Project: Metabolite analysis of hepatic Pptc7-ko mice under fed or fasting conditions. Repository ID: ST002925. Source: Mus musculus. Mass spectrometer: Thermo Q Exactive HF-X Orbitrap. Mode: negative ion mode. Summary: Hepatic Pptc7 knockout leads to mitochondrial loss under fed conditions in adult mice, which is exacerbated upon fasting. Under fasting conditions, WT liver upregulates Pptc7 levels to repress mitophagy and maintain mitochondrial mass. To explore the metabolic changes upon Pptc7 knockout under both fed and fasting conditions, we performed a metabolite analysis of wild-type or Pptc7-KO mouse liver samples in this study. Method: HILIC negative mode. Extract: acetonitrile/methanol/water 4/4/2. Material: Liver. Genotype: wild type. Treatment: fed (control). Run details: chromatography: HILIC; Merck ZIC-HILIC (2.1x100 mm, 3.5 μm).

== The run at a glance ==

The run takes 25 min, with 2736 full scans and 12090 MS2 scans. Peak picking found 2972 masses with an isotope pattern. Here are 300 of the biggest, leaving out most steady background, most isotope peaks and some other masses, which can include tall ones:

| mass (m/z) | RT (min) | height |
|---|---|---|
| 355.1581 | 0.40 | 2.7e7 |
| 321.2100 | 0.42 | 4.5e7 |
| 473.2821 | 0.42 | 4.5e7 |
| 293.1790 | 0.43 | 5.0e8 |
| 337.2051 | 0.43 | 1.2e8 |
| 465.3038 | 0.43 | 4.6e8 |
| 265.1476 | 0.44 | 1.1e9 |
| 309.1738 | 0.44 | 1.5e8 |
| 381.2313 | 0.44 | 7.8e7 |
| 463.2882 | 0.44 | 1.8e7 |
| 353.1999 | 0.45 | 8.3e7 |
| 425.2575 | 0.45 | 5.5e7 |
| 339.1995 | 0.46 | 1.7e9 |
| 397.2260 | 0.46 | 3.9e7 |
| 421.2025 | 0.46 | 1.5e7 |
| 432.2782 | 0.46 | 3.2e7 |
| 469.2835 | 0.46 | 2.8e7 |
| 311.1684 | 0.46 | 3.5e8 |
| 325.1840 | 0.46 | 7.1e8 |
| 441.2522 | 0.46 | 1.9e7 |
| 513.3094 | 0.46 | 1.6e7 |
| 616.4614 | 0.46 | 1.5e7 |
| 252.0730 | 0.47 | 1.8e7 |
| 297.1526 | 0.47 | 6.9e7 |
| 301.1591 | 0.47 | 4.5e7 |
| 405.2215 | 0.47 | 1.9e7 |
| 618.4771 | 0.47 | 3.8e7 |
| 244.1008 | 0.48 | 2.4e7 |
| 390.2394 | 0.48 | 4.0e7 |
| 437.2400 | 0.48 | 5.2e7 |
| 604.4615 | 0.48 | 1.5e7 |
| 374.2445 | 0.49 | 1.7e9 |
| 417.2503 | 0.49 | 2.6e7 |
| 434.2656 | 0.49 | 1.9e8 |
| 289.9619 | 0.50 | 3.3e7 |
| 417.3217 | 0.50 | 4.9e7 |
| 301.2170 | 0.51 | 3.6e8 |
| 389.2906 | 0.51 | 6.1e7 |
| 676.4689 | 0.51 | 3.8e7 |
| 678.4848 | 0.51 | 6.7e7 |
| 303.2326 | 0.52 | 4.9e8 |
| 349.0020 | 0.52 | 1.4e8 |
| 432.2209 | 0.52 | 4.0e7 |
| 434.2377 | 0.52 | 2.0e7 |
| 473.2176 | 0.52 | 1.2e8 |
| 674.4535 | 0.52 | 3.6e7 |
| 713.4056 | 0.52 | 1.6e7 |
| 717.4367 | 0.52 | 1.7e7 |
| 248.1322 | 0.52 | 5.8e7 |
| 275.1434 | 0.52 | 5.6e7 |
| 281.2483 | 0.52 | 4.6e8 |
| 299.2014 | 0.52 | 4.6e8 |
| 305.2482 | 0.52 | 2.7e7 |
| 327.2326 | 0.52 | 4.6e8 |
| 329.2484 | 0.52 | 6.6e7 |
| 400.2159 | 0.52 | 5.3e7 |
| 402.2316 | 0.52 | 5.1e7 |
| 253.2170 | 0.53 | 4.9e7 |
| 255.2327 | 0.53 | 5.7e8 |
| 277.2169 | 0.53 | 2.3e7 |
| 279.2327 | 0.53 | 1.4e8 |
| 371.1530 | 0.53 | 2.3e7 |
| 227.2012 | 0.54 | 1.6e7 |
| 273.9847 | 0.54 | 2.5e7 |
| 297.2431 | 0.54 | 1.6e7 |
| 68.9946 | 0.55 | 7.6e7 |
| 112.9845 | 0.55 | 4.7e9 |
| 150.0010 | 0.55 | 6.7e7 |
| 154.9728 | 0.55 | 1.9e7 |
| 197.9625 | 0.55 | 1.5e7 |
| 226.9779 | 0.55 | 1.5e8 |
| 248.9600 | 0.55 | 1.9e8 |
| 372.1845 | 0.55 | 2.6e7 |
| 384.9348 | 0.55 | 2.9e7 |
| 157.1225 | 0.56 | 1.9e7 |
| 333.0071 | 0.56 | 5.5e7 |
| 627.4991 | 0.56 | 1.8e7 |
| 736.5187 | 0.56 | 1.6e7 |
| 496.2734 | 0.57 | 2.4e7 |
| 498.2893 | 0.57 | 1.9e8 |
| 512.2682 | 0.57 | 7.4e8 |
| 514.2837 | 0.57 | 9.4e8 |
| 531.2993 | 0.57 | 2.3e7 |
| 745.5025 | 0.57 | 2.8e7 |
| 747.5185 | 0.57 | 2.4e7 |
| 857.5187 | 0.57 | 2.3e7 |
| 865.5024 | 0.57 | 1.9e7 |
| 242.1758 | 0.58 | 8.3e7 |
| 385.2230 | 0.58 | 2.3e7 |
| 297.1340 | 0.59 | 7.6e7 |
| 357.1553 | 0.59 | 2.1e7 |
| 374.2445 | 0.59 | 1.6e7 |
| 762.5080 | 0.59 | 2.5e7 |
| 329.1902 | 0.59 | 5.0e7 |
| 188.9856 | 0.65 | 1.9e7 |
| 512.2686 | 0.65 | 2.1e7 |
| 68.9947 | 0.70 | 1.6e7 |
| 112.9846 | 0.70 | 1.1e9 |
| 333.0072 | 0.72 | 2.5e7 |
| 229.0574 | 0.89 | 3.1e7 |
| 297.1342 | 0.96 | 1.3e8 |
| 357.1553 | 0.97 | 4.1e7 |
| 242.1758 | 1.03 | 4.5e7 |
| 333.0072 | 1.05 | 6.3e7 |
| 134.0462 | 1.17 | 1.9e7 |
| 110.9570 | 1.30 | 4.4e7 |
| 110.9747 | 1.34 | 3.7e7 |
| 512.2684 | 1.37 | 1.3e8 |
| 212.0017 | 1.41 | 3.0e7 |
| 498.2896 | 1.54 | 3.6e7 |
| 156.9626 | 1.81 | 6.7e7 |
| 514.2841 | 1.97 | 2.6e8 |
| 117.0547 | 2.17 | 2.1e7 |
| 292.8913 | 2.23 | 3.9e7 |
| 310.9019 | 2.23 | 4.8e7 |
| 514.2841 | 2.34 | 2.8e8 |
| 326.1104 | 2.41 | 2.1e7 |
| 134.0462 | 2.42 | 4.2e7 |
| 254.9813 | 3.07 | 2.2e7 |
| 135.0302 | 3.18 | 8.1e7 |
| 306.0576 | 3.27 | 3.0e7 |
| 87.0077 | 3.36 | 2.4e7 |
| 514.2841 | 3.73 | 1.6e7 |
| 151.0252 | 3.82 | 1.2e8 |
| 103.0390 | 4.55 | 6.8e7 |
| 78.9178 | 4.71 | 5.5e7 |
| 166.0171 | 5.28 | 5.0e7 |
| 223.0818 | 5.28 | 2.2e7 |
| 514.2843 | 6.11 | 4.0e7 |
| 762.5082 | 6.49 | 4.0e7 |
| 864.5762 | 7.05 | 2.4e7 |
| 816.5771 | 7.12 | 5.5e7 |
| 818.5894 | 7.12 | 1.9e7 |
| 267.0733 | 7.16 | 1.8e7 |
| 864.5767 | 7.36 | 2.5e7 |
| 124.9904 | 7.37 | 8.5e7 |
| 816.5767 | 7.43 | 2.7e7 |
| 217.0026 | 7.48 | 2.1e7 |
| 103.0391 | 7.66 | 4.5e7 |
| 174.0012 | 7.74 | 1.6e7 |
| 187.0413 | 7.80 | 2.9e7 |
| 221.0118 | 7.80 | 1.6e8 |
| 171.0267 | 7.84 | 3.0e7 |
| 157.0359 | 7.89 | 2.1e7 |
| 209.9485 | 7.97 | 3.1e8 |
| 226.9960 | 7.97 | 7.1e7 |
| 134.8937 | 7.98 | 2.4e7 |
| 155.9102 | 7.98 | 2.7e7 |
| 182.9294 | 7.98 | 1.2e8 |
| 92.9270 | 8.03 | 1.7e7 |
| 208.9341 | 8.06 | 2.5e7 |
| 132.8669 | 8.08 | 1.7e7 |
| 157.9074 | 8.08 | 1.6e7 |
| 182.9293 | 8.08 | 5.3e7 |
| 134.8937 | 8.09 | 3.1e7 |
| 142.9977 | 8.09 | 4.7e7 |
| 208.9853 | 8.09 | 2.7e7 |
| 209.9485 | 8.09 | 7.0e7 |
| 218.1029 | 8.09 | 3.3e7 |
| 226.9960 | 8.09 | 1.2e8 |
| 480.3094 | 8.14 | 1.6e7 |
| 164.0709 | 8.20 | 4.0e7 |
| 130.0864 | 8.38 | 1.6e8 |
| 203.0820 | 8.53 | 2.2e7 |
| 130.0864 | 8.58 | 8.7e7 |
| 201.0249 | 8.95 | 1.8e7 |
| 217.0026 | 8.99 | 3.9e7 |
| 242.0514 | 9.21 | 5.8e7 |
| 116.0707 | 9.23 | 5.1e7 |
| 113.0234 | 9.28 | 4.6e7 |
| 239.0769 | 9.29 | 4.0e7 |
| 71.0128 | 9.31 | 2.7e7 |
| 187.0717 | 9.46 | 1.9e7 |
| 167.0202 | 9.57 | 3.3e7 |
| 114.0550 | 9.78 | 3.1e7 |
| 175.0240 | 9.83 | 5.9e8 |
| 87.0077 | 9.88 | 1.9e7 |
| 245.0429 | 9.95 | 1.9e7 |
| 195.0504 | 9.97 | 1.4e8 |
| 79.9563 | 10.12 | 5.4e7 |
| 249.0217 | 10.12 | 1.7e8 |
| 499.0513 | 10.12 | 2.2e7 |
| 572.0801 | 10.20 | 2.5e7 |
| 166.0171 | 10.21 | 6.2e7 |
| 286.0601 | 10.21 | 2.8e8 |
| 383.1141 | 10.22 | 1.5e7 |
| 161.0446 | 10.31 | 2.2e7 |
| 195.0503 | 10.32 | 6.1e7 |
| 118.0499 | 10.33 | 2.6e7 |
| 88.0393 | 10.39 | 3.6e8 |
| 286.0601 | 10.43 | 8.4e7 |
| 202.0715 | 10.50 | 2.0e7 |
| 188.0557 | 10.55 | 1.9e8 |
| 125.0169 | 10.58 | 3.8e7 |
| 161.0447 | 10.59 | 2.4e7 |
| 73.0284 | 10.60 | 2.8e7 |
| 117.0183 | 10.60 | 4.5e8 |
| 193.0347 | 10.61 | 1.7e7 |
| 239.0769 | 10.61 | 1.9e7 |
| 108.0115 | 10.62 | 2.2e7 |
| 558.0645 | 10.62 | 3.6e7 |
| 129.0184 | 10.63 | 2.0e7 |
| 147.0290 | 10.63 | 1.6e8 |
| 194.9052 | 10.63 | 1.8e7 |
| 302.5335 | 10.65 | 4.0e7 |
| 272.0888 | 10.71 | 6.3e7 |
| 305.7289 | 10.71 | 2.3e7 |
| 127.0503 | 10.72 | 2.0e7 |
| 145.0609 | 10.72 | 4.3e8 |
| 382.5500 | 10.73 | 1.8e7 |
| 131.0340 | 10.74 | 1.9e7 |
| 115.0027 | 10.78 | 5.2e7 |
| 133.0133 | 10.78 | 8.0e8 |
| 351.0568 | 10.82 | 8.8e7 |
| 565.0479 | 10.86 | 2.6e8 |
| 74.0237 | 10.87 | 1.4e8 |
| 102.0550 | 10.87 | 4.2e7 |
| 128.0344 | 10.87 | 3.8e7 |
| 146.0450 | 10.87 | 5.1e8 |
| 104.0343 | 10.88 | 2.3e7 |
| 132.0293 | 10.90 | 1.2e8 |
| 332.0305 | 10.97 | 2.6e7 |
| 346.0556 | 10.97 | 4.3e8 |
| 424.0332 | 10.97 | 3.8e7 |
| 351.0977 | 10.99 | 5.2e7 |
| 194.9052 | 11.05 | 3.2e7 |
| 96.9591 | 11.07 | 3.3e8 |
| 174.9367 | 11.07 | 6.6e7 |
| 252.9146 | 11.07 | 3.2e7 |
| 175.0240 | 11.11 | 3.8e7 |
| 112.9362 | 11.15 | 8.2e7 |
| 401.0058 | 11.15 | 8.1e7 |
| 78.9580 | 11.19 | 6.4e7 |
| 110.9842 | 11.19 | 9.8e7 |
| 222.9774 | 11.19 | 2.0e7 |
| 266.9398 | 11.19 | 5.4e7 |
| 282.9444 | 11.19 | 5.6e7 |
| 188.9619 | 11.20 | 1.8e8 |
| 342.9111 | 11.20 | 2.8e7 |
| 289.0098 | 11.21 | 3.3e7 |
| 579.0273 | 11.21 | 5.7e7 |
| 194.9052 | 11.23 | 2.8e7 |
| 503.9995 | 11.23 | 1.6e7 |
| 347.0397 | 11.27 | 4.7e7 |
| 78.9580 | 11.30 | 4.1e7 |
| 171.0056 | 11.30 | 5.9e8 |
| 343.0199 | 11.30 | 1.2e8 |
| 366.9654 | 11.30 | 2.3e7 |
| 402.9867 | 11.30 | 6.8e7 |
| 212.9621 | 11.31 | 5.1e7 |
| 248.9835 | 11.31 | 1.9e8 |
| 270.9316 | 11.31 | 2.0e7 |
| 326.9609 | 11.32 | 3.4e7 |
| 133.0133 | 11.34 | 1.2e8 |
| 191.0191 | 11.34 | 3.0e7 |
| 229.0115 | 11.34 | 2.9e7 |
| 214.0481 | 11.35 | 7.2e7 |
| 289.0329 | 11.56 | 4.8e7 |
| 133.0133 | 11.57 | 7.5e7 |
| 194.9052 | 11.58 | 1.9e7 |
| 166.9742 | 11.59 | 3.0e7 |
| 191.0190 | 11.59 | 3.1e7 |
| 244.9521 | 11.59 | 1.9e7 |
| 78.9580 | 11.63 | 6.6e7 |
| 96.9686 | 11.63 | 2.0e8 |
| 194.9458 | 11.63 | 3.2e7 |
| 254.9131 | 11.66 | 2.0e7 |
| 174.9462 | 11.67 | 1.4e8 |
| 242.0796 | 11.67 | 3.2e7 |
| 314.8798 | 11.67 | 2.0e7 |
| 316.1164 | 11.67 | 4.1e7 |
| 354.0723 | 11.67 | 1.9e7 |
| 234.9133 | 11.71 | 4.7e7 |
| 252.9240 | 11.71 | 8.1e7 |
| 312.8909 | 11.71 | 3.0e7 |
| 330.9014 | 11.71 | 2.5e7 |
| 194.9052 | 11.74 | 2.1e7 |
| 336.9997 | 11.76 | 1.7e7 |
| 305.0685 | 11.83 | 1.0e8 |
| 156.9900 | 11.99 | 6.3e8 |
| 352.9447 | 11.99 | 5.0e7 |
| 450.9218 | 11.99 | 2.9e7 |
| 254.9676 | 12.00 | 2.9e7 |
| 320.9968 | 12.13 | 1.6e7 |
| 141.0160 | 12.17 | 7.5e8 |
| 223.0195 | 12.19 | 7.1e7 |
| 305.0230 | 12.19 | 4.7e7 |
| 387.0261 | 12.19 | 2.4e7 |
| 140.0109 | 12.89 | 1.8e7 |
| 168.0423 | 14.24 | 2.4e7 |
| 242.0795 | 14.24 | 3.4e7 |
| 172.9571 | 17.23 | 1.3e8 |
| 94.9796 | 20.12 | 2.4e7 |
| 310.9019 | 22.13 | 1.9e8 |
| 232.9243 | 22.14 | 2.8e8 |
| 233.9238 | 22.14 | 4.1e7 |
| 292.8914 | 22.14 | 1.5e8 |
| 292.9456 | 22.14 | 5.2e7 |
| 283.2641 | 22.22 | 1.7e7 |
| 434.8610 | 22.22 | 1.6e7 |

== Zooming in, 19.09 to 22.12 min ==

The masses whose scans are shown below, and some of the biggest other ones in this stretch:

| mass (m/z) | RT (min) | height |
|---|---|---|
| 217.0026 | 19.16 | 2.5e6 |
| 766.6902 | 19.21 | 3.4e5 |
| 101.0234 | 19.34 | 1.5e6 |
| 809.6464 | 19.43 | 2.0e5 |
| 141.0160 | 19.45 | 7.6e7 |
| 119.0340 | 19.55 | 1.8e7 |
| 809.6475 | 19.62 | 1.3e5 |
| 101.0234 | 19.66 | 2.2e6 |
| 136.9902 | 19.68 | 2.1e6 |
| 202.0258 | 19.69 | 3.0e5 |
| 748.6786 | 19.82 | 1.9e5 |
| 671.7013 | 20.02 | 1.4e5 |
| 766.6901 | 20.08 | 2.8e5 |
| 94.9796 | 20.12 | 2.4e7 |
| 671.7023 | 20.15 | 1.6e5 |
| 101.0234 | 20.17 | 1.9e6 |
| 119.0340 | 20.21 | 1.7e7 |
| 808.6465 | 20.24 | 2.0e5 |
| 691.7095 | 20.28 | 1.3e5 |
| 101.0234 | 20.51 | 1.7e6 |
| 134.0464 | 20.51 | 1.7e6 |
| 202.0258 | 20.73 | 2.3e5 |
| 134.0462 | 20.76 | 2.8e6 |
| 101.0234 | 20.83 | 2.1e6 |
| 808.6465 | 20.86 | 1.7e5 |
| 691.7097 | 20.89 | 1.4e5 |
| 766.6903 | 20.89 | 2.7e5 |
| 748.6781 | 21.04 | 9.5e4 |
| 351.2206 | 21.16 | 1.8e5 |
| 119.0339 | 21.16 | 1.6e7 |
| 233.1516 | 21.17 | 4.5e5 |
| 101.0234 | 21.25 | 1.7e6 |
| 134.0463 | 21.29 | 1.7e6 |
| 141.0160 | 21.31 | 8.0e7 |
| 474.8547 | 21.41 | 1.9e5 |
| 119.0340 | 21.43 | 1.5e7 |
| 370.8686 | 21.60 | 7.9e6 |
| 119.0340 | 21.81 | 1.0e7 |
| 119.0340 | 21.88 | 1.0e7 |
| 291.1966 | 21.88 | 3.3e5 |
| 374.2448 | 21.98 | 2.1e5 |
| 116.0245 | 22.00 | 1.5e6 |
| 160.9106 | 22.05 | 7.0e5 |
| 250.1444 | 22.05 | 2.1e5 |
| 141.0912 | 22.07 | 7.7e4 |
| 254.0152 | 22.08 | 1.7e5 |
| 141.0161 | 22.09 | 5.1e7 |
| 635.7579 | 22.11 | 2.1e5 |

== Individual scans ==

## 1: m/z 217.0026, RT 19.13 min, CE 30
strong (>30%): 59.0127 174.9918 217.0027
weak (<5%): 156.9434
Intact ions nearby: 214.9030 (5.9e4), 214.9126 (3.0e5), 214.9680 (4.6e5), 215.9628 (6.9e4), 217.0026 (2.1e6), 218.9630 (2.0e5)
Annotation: Mass differences fit C2H2O to 174.9918. Ranked ion formulas (unconfirmed): C4H11O6P2-, score 0.18. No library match.

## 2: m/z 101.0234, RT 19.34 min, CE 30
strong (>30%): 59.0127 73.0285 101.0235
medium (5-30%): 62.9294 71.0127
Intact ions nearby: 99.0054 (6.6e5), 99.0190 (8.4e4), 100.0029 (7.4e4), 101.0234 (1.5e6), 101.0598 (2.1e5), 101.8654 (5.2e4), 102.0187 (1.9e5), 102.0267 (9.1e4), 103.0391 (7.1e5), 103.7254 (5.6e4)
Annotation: The ion is C4H5O3-. Confidence 0.91.
Peaks:
  59.0127 = C2H3O2- (C2H2O lost)
  71.0127 = C3H3O2- (CH2O lost)
  73.0285 = C3H5O2- (CO lost)
  101.0235 = C4H5O3- (precursor)

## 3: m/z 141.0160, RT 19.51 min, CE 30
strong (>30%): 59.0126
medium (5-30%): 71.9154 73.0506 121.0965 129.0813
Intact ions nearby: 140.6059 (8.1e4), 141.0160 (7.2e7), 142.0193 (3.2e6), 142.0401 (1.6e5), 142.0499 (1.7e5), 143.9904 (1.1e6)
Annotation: Formula: undetermined. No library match.

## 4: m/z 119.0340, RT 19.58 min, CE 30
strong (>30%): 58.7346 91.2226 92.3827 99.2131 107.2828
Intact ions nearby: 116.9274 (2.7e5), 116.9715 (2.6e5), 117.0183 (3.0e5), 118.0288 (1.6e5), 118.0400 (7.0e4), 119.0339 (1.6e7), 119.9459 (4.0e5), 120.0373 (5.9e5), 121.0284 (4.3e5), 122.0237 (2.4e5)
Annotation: Tentative composition C4H7O4-. Another ion of the same compound would help confirm this. Some main peaks are unassigned, so the spectrum may be mixed.

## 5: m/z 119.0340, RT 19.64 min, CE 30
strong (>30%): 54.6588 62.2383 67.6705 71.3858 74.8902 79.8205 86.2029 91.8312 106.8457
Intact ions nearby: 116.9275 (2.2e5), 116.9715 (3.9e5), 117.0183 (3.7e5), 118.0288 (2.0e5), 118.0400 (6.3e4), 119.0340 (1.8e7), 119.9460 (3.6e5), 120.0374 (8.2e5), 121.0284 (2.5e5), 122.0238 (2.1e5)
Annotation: Tentative composition C4H7O4-. Another ion of the same compound would help confirm this. Some main peaks are unassigned, so the spectrum may be mixed.

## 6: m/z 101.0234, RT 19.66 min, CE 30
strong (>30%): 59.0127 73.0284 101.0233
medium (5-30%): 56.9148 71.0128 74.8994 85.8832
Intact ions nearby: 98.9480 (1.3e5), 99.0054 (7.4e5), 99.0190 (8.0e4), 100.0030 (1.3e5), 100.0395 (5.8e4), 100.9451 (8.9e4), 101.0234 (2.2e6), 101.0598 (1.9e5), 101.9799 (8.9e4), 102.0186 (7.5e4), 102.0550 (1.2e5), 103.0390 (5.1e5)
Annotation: The ion is C4H5O3-. Confidence 0.91.
Peaks:
  59.0127 = C2H3O2- (C2H2O lost)
  71.0128 = C3H3O2- (CH2O lost)
  73.0284 = C3H5O2- (CO lost)
  101.0233 = C4H5O3- (precursor)

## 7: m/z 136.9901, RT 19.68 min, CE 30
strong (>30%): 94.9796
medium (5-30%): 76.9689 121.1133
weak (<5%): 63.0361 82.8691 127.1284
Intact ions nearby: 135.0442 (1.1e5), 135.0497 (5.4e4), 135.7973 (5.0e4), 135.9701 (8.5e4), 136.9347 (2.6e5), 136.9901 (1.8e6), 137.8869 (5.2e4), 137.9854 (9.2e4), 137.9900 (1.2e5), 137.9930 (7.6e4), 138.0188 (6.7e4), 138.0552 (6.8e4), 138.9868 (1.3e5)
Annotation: Tentative composition C3H5O4S-. Confidence 0.63.
Peaks:
  76.9689 = CHO2S- (C2H4O2 lost)
  94.9796 = CH3O3S- (C2H2O lost)

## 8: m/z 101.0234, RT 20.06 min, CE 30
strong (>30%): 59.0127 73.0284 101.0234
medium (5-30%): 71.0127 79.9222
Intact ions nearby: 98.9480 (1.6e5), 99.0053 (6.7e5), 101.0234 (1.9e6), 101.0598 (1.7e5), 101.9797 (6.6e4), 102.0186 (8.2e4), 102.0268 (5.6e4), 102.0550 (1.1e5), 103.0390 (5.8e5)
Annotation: The ion is C4H5O3-. Confidence 0.91.
Peaks:
  59.0127 = C2H3O2- (C2H2O lost)
  71.0127 = C3H3O2- (CH2O lost)
  73.0284 = C3H5O2- (CO lost)
  101.0234 = C4H5O3- (precursor)

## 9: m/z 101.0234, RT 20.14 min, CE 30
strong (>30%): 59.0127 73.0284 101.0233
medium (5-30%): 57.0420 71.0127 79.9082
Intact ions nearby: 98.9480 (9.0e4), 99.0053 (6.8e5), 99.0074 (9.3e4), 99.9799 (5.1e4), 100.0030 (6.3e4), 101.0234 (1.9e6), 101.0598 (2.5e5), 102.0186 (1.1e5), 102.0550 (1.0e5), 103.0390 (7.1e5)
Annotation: The ion is C4H5O3-. Confidence 0.91.
Peaks:
  59.0127 = C2H3O2- (C2H2O lost)
  71.0127 = C3H3O2- (CH2O lost)
  73.0284 = C3H5O2- (CO lost)
  101.0233 = C4H5O3- (precursor)

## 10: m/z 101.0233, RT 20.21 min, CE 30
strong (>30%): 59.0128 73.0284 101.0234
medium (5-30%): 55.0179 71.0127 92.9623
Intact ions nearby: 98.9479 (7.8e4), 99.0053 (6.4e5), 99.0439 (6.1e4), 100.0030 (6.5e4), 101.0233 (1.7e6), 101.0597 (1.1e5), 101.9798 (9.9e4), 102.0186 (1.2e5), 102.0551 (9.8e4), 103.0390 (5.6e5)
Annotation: The ion is C4H5O3-. Confidence 0.91.
Peaks:
  55.0179 = C3H3O- (CH2O2 lost)
  59.0128 = C2H3O2- (C2H2O lost)
  71.0127 = C3H3O2- (CH2O lost)
  73.0284 = C3H5O2- (CO lost)
  101.0234 = C4H5O3- (precursor)

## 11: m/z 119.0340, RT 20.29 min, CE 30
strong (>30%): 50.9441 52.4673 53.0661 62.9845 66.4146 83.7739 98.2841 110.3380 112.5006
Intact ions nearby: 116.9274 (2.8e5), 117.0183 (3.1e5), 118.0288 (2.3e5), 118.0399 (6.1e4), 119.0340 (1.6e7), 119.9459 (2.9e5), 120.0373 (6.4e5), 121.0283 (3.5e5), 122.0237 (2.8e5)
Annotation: Tentative composition C4H7O4-. Another ion of the same compound would help confirm this. Some main peaks are unassigned, so the spectrum may be mixed.

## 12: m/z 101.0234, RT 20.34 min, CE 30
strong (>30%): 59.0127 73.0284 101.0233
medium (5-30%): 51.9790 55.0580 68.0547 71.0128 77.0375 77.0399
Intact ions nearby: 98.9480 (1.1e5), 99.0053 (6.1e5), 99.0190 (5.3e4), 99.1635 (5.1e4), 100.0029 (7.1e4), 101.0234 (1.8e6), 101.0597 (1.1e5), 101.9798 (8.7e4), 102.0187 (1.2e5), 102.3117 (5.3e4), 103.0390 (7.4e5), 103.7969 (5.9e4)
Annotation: The ion is C4H5O3-. Confidence 0.91.
Peaks:
  59.0127 = C2H3O2- (C2H2O lost)
  71.0128 = C3H3O2- (CH2O lost)
  73.0284 = C3H5O2- (CO lost)
  101.0233 = C4H5O3- (precursor)

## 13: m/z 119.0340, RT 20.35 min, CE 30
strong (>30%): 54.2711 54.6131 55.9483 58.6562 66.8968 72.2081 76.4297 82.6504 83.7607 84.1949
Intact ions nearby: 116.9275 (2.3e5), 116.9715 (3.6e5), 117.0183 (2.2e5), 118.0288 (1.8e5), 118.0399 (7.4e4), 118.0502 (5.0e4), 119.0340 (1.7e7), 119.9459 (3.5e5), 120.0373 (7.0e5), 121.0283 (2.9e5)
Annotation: Tentative composition C4H7O4-. Another ion of the same compound would help confirm this. Some main peaks are unassigned, so the spectrum may be mixed.

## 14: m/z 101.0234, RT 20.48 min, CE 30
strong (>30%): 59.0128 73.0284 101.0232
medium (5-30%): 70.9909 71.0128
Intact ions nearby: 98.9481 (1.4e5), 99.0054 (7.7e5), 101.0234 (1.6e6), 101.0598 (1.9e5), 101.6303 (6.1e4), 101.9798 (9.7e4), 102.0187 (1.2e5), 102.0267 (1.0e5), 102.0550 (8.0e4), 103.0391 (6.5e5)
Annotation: The ion is C4H5O3-. Confidence 0.91.
Peaks:
  59.0128 = C2H3O2- (C2H2O lost)
  71.0128 = C3H3O2- (CH2O lost)
  73.0284 = C3H5O2- (CO lost)
  101.0232 = C4H5O3- (precursor)

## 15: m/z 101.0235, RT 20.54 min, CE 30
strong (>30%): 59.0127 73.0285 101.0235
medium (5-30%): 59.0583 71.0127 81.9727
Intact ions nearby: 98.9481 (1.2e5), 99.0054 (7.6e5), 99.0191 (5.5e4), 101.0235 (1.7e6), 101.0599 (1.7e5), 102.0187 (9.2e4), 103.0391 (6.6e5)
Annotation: The ion is C4H5O3-. Confidence 0.91.
Peaks:
  59.0127 = C2H3O2- (C2H2O lost)
  71.0127 = C3H3O2- (CH2O lost)
  73.0285 = C3H5O2- (CO lost)
  101.0235 = C4H5O3- (precursor)

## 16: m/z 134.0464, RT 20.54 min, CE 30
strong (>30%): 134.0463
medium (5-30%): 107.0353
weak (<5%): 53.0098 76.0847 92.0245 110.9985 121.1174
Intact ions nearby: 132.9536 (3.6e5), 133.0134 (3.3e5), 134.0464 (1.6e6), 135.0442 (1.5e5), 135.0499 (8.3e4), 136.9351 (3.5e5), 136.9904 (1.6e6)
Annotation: The ion is C5H4N5-. Confidence 0.96.
Peaks:
  92.0245 = C4H2N3- (CH2N2 lost)
  107.0353 = C4H3N4- (HCN lost)
  134.0463 = C5H4N5- (precursor)

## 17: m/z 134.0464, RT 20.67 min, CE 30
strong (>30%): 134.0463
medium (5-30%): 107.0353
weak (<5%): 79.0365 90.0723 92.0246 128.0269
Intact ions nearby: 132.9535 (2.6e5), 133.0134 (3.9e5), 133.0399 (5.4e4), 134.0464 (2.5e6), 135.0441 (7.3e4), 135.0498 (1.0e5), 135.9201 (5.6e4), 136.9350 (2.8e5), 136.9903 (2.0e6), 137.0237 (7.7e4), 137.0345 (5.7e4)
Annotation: The ion is C5H4N5-. Confidence 0.92.
Peaks:
  92.0246 = C4H2N3- (CH2N2 lost)
  107.0353 = C4H3N4- (HCN lost)
  134.0463 = C5H4N5- (precursor)

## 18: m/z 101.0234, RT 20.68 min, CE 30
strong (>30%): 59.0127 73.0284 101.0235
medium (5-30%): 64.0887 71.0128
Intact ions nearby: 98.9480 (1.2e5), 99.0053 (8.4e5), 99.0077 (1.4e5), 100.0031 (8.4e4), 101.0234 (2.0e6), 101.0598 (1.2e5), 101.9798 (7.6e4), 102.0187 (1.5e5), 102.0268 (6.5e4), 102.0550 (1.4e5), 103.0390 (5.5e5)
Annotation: The ion is C4H5O3-. Confidence 0.91.
Peaks:
  59.0127 = C2H3O2- (C2H2O lost)
  71.0128 = C3H3O2- (CH2O lost)
  73.0284 = C3H5O2- (CO lost)
  101.0235 = C4H5O3- (precursor)

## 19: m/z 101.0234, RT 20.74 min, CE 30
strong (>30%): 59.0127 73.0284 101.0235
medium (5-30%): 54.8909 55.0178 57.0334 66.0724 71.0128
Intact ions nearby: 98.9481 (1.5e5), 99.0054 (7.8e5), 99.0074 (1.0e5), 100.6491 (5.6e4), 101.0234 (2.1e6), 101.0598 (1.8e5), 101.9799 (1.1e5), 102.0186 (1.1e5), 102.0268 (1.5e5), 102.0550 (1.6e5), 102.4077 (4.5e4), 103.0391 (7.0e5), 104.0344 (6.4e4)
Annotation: The ion is C4H5O3-. Confidence 0.91.
Peaks:
  55.0178 = C3H3O- (CH2O2 lost)
  57.0334 = C3H5O- (CO2 lost)
  59.0127 = C2H3O2- (C2H2O lost)
  71.0128 = C3H3O2- (CH2O lost)
  73.0284 = C3H5O2- (CO lost)
  101.0235 = C4H5O3- (precursor)

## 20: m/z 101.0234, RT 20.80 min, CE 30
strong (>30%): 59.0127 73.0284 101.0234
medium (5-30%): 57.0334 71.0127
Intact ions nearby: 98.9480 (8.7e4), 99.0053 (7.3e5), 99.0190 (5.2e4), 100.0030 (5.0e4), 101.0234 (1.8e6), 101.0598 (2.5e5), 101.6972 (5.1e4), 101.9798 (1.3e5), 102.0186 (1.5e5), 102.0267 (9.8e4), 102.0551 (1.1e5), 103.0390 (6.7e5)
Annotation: The ion is C4H5O3-. Confidence 0.91.
Peaks:
  57.0334 = C3H5O- (CO2 lost)
  59.0127 = C2H3O2- (C2H2O lost)
  71.0127 = C3H3O2- (CH2O lost)
  73.0284 = C3H5O2- (CO lost)
  101.0234 = C4H5O3- (precursor)

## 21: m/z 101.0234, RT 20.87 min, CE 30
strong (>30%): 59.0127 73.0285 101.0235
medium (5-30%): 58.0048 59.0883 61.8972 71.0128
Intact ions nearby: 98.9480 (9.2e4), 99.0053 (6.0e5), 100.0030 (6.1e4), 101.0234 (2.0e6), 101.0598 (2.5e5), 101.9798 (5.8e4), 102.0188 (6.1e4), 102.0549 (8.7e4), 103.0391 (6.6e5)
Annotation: The ion is C4H5O3-. Confidence 0.91.
Peaks:
  59.0127 = C2H3O2- (C2H2O lost)
  71.0128 = C3H3O2- (CH2O lost)
  73.0285 = C3H5O2- (CO lost)
  101.0235 = C4H5O3- (precursor)

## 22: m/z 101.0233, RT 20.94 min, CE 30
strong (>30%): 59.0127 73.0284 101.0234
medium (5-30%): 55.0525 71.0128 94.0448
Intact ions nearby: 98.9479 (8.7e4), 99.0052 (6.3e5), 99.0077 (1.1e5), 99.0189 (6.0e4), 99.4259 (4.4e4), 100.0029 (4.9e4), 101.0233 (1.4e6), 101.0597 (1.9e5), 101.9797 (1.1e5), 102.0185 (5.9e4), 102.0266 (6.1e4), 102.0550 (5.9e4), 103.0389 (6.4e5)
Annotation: The ion is C4H5O3-. Confidence 0.91.
Peaks:
  59.0127 = C2H3O2- (C2H2O lost)
  71.0128 = C3H3O2- (CH2O lost)
  73.0284 = C3H5O2- (CO lost)
  101.0234 = C4H5O3- (precursor)

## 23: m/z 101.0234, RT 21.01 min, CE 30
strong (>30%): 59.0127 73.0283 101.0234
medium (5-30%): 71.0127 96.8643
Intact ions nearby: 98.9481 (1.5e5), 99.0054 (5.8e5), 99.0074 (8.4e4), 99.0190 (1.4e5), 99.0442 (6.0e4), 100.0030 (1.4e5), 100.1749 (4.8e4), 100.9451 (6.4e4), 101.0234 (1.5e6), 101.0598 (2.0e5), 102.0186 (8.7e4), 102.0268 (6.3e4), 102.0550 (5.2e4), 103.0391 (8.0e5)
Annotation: The ion is C4H5O3-. Confidence 0.91.
Peaks:
  59.0127 = C2H3O2- (C2H2O lost)
  71.0127 = C3H3O2- (CH2O lost)
  73.0283 = C3H5O2- (CO lost)
  101.0234 = C4H5O3- (precursor)

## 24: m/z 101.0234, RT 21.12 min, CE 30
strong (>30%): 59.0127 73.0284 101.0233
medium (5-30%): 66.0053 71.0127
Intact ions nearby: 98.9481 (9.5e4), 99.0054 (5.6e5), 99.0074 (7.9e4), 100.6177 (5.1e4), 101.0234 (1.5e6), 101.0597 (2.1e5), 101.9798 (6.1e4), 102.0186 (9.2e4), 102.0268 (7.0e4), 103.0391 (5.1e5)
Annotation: The ion is C4H5O3-. Confidence 0.91.
Peaks:
  59.0127 = C2H3O2- (C2H2O lost)
  71.0127 = C3H3O2- (CH2O lost)
  73.0284 = C3H5O2- (CO lost)
  101.0233 = C4H5O3- (precursor)

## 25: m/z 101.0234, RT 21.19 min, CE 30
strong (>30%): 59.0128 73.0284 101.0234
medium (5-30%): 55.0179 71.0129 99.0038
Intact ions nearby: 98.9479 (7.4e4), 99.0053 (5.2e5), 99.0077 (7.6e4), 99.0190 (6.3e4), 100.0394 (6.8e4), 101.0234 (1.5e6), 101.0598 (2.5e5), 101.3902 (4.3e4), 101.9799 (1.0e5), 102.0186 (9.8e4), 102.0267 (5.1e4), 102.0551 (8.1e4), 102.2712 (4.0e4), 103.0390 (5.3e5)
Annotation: The ion is C4H5O3-. Confidence 0.91.
Peaks:
  55.0179 = C3H3O- (CH2O2 lost)
  59.0128 = C2H3O2- (C2H2O lost)
  71.0129 = C3H3O2- (CH2O lost)
  73.0284 = C3H5O2- (CO lost)
  101.0234 = C4H5O3- (precursor)

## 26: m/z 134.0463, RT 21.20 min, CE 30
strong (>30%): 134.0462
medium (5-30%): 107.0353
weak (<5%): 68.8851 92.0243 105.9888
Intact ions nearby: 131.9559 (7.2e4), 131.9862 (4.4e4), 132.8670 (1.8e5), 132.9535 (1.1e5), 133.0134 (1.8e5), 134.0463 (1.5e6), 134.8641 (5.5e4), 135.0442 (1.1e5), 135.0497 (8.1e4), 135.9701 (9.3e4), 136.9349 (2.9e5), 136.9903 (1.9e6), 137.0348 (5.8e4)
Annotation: The ion is C5H4N5-. Confidence 0.92.
Peaks:
  92.0243 = C4H2N3- (CH2N2 lost)
  107.0353 = C4H3N4- (HCN lost)
  134.0462 = C5H4N5- (precursor)

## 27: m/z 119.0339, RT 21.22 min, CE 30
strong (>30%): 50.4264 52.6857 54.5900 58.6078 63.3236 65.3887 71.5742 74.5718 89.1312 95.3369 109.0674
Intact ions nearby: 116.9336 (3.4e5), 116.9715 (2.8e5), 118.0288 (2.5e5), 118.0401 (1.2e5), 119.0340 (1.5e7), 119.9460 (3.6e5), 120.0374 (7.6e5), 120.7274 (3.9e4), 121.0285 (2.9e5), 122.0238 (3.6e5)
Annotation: Tentative composition C4H7O4-. Another ion of the same compound would help confirm this. Some main peaks are unassigned, so the spectrum may be mixed.

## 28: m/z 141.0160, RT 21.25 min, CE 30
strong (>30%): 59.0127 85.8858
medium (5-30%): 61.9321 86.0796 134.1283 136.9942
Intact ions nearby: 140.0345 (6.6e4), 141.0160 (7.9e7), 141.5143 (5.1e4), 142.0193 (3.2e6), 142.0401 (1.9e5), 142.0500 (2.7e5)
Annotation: Formula: undetermined. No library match.

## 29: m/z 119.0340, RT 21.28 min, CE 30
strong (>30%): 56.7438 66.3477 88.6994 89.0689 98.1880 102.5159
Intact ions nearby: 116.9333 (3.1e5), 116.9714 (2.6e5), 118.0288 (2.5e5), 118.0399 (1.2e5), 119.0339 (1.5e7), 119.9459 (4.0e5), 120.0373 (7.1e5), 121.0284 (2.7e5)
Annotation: Tentative composition C4H7O4-. Another ion of the same compound would help confirm this. Some main peaks are unassigned, so the spectrum may be mixed.

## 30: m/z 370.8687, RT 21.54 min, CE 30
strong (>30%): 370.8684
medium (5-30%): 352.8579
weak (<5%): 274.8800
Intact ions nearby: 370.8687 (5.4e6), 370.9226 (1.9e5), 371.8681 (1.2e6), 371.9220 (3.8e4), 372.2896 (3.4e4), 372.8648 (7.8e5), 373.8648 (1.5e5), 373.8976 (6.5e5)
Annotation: Likely inorganic or metal-containing ion. Confidence 0.80.

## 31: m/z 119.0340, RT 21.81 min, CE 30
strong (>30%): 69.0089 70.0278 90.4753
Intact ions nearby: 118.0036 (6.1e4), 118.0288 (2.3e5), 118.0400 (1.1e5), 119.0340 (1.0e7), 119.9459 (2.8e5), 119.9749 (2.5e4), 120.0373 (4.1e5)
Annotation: Tentative composition C4H7O4-. Another ion of the same compound would help confirm this. Some main peaks are unassigned, so the spectrum may be mixed.

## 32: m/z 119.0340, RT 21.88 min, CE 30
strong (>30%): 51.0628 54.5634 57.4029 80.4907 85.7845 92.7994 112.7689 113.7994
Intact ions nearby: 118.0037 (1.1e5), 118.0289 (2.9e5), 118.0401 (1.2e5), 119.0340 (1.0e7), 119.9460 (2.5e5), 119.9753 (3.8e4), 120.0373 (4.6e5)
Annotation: Tentative composition C4H7O4-. Another ion of the same compound would help confirm this. Some main peaks are unassigned, so the spectrum may be mixed.

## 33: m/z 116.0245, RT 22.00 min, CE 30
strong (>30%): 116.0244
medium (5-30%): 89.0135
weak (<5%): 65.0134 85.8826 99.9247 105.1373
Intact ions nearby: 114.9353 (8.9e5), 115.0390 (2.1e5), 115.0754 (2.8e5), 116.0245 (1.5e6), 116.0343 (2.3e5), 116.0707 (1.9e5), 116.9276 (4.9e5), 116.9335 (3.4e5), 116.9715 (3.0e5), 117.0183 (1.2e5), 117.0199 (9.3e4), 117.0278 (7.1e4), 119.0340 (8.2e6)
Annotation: C6H2N3-; most likely C6H3N3 as [M-H]-. No structure assigned. This scan alone may not settle the call. Confidence 0.75.

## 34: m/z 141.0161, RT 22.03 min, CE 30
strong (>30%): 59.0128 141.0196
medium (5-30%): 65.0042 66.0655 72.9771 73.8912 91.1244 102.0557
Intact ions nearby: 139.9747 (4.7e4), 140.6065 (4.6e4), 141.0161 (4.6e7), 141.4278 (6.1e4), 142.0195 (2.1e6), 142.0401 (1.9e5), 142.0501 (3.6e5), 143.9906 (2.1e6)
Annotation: Formula: undetermined. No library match.

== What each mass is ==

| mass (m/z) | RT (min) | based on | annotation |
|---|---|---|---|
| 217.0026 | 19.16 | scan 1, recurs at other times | no label (perhaps background, or a peak's tail) |
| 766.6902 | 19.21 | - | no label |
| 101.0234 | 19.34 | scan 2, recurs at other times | C4H5O3- (perhaps background, or a peak's tail) |
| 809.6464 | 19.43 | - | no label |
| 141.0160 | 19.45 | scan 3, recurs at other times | no label (perhaps background, or a peak's tail) |
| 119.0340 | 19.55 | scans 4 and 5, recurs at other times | tentatively C4H7O4- (the spectrum may be mixed) (perhaps background, or a peak's tail) |
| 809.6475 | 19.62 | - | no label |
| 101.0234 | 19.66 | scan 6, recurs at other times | C4H5O3- (perhaps background, or a peak's tail) |
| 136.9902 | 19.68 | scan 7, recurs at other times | tentatively C3H5O4S- (perhaps background, or a peak's tail) |
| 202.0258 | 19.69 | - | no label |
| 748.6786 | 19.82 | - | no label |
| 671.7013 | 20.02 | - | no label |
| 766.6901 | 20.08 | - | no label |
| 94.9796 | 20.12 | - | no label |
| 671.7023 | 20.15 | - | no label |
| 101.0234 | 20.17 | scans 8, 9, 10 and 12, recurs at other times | C4H5O3- (perhaps background, or a peak's tail) |
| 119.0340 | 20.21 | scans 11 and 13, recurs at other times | tentatively C4H7O4- (the spectrum may be mixed) (perhaps background, or a peak's tail) |
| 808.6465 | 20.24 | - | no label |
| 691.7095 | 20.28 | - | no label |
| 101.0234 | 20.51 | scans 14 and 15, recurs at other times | C4H5O3- (perhaps background, or a peak's tail) |
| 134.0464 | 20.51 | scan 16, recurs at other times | C5H4N5- (perhaps background, or a peak's tail) |
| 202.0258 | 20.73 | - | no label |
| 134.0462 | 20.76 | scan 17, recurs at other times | C5H4N5- (perhaps background, or a peak's tail) |
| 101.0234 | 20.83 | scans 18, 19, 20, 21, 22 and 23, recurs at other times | C4H5O3- (perhaps background, or a peak's tail) |
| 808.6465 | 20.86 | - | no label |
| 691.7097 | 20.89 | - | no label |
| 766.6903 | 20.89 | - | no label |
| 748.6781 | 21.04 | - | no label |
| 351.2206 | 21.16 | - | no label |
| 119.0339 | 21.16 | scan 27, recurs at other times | tentatively C4H7O4- (the spectrum may be mixed) (perhaps background, or a peak's tail) |
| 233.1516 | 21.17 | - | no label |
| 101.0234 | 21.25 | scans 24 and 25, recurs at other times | C4H5O3- (perhaps background, or a peak's tail) |
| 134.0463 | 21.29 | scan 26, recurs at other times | C5H4N5- (perhaps background, or a peak's tail) |
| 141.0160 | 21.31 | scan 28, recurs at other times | no label (perhaps background, or a peak's tail) |
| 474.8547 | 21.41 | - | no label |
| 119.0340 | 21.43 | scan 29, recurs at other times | tentatively C4H7O4- (the spectrum may be mixed) (perhaps background, or a peak's tail) |
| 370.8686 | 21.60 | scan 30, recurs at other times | probably an inorganic or metal-containing ion (perhaps background, or a peak's tail) |
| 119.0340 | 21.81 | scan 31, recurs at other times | tentatively C4H7O4- (the spectrum may be mixed) (perhaps background, or a peak's tail) |
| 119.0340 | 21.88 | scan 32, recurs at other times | tentatively C4H7O4- (the spectrum may be mixed) (perhaps background, or a peak's tail) |
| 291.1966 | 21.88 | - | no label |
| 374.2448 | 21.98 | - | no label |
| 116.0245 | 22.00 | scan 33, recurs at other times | probably C6H3N3 [M-H]- (perhaps background, or a peak's tail) |
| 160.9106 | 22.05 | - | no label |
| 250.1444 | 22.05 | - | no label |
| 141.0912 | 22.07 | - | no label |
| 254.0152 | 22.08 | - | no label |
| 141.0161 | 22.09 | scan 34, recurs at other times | no label (perhaps background, or a peak's tail) |
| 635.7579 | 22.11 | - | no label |